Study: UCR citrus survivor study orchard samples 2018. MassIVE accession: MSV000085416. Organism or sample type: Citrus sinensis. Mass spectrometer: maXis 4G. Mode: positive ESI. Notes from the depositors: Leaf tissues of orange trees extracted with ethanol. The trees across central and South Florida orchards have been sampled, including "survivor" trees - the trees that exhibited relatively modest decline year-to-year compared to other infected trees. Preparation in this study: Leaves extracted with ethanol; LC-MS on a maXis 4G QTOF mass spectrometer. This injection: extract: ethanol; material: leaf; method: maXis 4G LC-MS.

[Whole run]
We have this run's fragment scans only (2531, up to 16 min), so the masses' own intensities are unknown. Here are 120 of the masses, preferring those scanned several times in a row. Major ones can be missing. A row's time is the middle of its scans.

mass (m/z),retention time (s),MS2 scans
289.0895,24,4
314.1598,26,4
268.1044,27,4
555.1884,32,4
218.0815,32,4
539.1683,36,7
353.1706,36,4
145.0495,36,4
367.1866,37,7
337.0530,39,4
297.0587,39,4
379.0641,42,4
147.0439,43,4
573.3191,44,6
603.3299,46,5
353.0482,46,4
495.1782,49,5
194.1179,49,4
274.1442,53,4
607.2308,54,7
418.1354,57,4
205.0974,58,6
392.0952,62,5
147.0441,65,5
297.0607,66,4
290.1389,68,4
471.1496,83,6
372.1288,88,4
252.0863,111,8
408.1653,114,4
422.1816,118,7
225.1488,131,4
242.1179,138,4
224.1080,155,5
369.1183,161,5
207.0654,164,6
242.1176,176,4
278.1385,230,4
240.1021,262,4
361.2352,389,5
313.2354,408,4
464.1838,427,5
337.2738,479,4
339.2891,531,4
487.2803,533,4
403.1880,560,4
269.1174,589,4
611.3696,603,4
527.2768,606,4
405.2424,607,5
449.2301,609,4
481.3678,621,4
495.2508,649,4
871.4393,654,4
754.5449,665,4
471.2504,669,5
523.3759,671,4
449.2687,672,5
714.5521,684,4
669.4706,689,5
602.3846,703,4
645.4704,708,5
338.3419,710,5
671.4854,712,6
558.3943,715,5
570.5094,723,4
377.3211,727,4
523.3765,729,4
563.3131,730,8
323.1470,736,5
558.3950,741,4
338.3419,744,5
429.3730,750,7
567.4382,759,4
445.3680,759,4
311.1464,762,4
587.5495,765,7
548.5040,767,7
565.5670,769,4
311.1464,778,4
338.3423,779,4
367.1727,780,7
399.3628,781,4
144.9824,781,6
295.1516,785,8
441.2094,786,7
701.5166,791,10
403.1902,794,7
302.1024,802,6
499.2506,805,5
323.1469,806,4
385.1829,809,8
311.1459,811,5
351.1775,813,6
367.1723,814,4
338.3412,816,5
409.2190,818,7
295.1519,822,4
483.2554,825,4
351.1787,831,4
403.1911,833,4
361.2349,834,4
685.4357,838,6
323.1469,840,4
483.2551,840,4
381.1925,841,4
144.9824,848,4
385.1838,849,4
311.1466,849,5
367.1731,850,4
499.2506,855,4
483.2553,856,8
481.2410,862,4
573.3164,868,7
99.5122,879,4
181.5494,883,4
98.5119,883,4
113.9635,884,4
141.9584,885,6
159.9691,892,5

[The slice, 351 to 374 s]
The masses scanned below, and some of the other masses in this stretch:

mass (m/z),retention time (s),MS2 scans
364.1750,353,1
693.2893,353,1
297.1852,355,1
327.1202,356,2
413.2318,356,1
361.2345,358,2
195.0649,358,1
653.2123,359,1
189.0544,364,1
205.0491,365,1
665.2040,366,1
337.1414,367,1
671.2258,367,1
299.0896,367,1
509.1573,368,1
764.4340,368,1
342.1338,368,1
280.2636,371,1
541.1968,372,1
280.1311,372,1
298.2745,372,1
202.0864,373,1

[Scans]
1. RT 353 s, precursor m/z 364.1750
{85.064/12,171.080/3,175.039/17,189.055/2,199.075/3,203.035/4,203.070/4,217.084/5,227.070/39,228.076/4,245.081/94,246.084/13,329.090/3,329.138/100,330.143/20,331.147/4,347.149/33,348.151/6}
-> Losses from the precursor: NH3 to 347.149, H2O + NH3 to 329.138. Tentatively CC(C)CC(=O)OC1C(O)c2c(ccc3ccc(=O)oc23)OC1(C)C or a related isomer (C19H22O6, [M+NH4]+).
Chance of each structure for C19H22O6 [M+NH4]+: CC(C)CC(=O)OC1C(O)c2c(ccc3ccc(=O)oc23)OC1(C)C: 34%; CC(C)CC(=O)OC1c2c(ccc3ccc(=O)oc23)OC(C)(C)C1O: 8%; CCC(C)C(=O)OC1C(O)c2c(ccc3ccc(=O)oc23)OC1(C)C: 6%; CCC(C)C(=O)OC1c2c(ccc3ccc(=O)oc23)OC(C)(C)C1O: 3%; other: 49%

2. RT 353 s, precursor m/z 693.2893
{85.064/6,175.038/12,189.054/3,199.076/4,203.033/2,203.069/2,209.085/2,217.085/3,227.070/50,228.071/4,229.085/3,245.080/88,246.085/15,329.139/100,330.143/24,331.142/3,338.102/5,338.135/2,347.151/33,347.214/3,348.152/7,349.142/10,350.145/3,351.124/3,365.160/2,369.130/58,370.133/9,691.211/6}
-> Comes out with scan 1, and the two masses fit one molecule, C19H22O6, as [M+NH4]+ there and [2M+H]+ here. So this ion is probably C38H45O12+.

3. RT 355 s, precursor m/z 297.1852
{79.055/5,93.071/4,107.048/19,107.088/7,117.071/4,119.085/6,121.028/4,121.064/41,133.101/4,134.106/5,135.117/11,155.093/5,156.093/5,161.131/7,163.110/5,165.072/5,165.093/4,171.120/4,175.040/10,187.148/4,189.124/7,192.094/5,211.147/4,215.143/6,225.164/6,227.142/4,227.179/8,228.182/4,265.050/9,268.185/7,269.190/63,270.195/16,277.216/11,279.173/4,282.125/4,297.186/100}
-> Losses from the precursor: CO to 269.190. Ion formula C20H25O2+; adduct and structure open.

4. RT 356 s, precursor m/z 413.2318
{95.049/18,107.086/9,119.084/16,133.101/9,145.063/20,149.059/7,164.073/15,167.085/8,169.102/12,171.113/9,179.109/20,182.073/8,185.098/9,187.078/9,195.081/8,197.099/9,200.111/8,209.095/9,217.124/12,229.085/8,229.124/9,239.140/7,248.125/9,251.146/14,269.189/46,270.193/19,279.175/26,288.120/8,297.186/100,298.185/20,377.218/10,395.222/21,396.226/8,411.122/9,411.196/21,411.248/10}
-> Losses from the precursor: H2O to 395.222. Fragments with one fitting formula: 133.101 C10H13+, 107.086 C8H11+.

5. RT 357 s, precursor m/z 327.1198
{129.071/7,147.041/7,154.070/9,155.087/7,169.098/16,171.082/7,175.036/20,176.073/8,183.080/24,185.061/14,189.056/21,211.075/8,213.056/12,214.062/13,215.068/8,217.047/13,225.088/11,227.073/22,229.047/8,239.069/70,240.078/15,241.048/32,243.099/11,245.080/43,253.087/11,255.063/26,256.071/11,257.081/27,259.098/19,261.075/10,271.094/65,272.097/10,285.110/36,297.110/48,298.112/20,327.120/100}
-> Likely metal adduct ion.

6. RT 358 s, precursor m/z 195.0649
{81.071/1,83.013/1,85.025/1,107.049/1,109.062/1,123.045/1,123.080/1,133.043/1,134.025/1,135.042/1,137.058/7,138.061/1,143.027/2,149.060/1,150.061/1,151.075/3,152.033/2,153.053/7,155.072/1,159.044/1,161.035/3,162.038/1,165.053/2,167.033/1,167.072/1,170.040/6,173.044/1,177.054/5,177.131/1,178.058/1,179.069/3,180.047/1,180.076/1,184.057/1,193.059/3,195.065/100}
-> Losses from the precursor: H2O to 177.054, CH2O to 165.053, C2H2O to 153.053, CO2 to 151.075. Ion formula C10H11O4+; adduct and structure open. A better scan would help confirm this.

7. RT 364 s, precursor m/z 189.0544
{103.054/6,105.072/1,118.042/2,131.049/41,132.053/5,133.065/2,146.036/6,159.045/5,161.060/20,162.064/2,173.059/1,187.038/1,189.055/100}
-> Ion formula C11H9O3+; adduct and structure open.

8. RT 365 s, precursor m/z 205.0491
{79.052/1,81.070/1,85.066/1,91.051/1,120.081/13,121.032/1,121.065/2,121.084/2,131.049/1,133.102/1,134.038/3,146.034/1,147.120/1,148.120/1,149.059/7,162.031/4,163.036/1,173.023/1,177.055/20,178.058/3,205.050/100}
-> Losses from the precursor: CO to 177.055.

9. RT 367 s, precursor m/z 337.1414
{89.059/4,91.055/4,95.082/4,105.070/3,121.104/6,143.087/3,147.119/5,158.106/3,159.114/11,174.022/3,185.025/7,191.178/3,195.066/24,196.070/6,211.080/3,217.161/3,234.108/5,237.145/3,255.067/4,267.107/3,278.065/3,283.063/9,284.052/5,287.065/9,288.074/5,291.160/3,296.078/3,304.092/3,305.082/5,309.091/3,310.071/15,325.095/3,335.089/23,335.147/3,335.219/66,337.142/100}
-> Ion formula probably C19H22NaO4+. A better scan would help confirm this.

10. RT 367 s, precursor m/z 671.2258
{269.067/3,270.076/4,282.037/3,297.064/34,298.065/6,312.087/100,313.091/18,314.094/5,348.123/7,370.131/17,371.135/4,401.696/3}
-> C36H35N2O11+; most likely C36H34N2O11 as [M+H]+. No structure assigned.

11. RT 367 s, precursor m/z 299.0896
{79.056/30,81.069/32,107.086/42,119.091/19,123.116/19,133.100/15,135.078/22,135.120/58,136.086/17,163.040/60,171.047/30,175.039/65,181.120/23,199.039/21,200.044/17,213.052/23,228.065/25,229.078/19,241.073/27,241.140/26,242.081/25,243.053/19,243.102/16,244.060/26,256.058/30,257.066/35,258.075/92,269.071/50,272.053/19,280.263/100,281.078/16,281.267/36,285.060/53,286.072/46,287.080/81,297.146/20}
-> Losses from the precursor: H2O to 281.078. Ion formula probably C15H16NaO5+. A better scan would help confirm this. Some main peaks are unassigned, so the spectrum may be mixed.

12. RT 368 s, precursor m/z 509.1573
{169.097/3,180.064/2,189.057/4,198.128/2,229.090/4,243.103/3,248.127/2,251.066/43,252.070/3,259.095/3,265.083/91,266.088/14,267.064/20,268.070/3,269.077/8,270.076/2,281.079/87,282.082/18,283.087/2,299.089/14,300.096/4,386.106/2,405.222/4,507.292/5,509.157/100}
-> C29H26NaO7+; most likely C29H26O7 as [M+Na]+. No structure assigned. Class: Coumarins and derivatives.

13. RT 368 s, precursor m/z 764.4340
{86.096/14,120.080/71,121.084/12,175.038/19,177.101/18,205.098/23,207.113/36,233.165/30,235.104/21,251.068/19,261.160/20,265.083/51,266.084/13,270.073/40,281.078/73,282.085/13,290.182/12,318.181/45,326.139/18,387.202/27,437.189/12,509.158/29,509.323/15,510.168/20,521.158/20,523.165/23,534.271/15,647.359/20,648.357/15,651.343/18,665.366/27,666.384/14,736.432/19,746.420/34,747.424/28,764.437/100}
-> Losses from the precursor: H2O to 746.420. Fragments with one fitting formula: 120.080 C8H10N+, 86.096 C5H12N+. Commonly read as 120.080 (phenylalanine immonium), 86.096 (leucine or isoleucine immonium), though other structures fit.

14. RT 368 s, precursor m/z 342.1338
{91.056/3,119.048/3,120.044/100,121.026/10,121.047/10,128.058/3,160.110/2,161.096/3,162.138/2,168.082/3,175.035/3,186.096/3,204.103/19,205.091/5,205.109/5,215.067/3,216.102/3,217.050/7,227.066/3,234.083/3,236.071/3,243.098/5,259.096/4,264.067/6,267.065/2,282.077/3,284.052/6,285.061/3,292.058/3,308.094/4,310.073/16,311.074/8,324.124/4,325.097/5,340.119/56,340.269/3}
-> C19H20NO5+; most likely C19H19NO5 as [M+H]+. No structure assigned.

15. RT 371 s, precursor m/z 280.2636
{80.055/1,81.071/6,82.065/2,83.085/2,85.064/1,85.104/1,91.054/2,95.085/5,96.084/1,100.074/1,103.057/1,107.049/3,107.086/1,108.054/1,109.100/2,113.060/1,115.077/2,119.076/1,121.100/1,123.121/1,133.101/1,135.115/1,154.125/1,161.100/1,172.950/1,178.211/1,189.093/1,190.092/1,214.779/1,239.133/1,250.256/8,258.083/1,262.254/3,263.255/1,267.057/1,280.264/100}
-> Losses from the precursor: H2O to 262.254. Ion formula C18H34NO+; adduct and structure open.

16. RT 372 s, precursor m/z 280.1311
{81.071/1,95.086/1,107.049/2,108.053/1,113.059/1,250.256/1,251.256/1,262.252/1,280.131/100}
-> C16H19NNaO2+; most likely C16H19NO2 as [M+Na]+. No structure assigned.
Chance of each structure for C16H19NO2 [M+Na]+: Elaeocarpine, Cc1cccc2c1C(=O)C1C(CCN3CCCC13)O2: 26%; 4-[(4-propoxyphenyl)methylamino]phenol, CCCOc1ccc(CNc2ccc(O)cc2)cc1: 8%; 4-[(4-propan-2-yloxyphenyl)methylamino]phenol, CC(C)Oc1ccc(CNc2ccc(O)cc2)cc1: 4%; other: 62%

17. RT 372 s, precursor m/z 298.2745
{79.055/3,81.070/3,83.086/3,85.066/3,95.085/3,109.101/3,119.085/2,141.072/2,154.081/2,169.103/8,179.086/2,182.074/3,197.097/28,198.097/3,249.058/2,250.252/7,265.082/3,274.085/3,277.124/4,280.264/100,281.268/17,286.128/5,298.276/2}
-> Losses from the precursor: H2O to 280.264. Ion formula C18H36NO2+; adduct and structure open. A better scan would help confirm this.

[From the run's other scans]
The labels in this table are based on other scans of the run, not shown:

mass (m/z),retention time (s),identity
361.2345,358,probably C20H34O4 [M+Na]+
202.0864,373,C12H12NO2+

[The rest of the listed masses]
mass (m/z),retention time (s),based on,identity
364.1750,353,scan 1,"tentatively CC(C)CC(=O)OC1C(O)c2c(ccc3ccc(=O)oc23)OC1(C)C or an isomer, C19H22O6 [M+NH4]+"
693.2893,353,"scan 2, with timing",probably [2M+H]+ of the molecule that gives 364.1750 (C19H22O6)
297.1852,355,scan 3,probably C20H25O2+
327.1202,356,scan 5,probably a metal adduct ion
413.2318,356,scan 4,not assigned
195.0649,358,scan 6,probably C10H11O4+
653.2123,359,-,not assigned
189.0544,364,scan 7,C11H9O3+
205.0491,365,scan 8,not assigned
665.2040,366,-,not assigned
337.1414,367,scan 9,tentatively C19H22NaO4+
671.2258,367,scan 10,probably C36H34N2O11 [M+H]+
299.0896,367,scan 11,tentatively C15H16NaO5+ (the spectrum may be mixed)
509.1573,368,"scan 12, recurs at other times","probably C29H26O7 [M+Na]+ (perhaps background, or a peak's tail)"
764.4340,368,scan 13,not assigned
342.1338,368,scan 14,probably C19H19NO5 [M+H]+
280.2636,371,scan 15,probably C18H34NO+
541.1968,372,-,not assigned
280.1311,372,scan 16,probably C16H19NO2 [M+Na]+
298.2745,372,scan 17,probably C18H36NO2+

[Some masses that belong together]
- At 353 s, 2 masses probably come from one molecule, tentatively CC(C)CC(=O)OC1C(O)c2c(ccc3ccc(=O)oc23)OC1(C)C or an isomer (C19H22O6): 364.1750 [M+NH4]+ and 693.2893 [2M+H]+.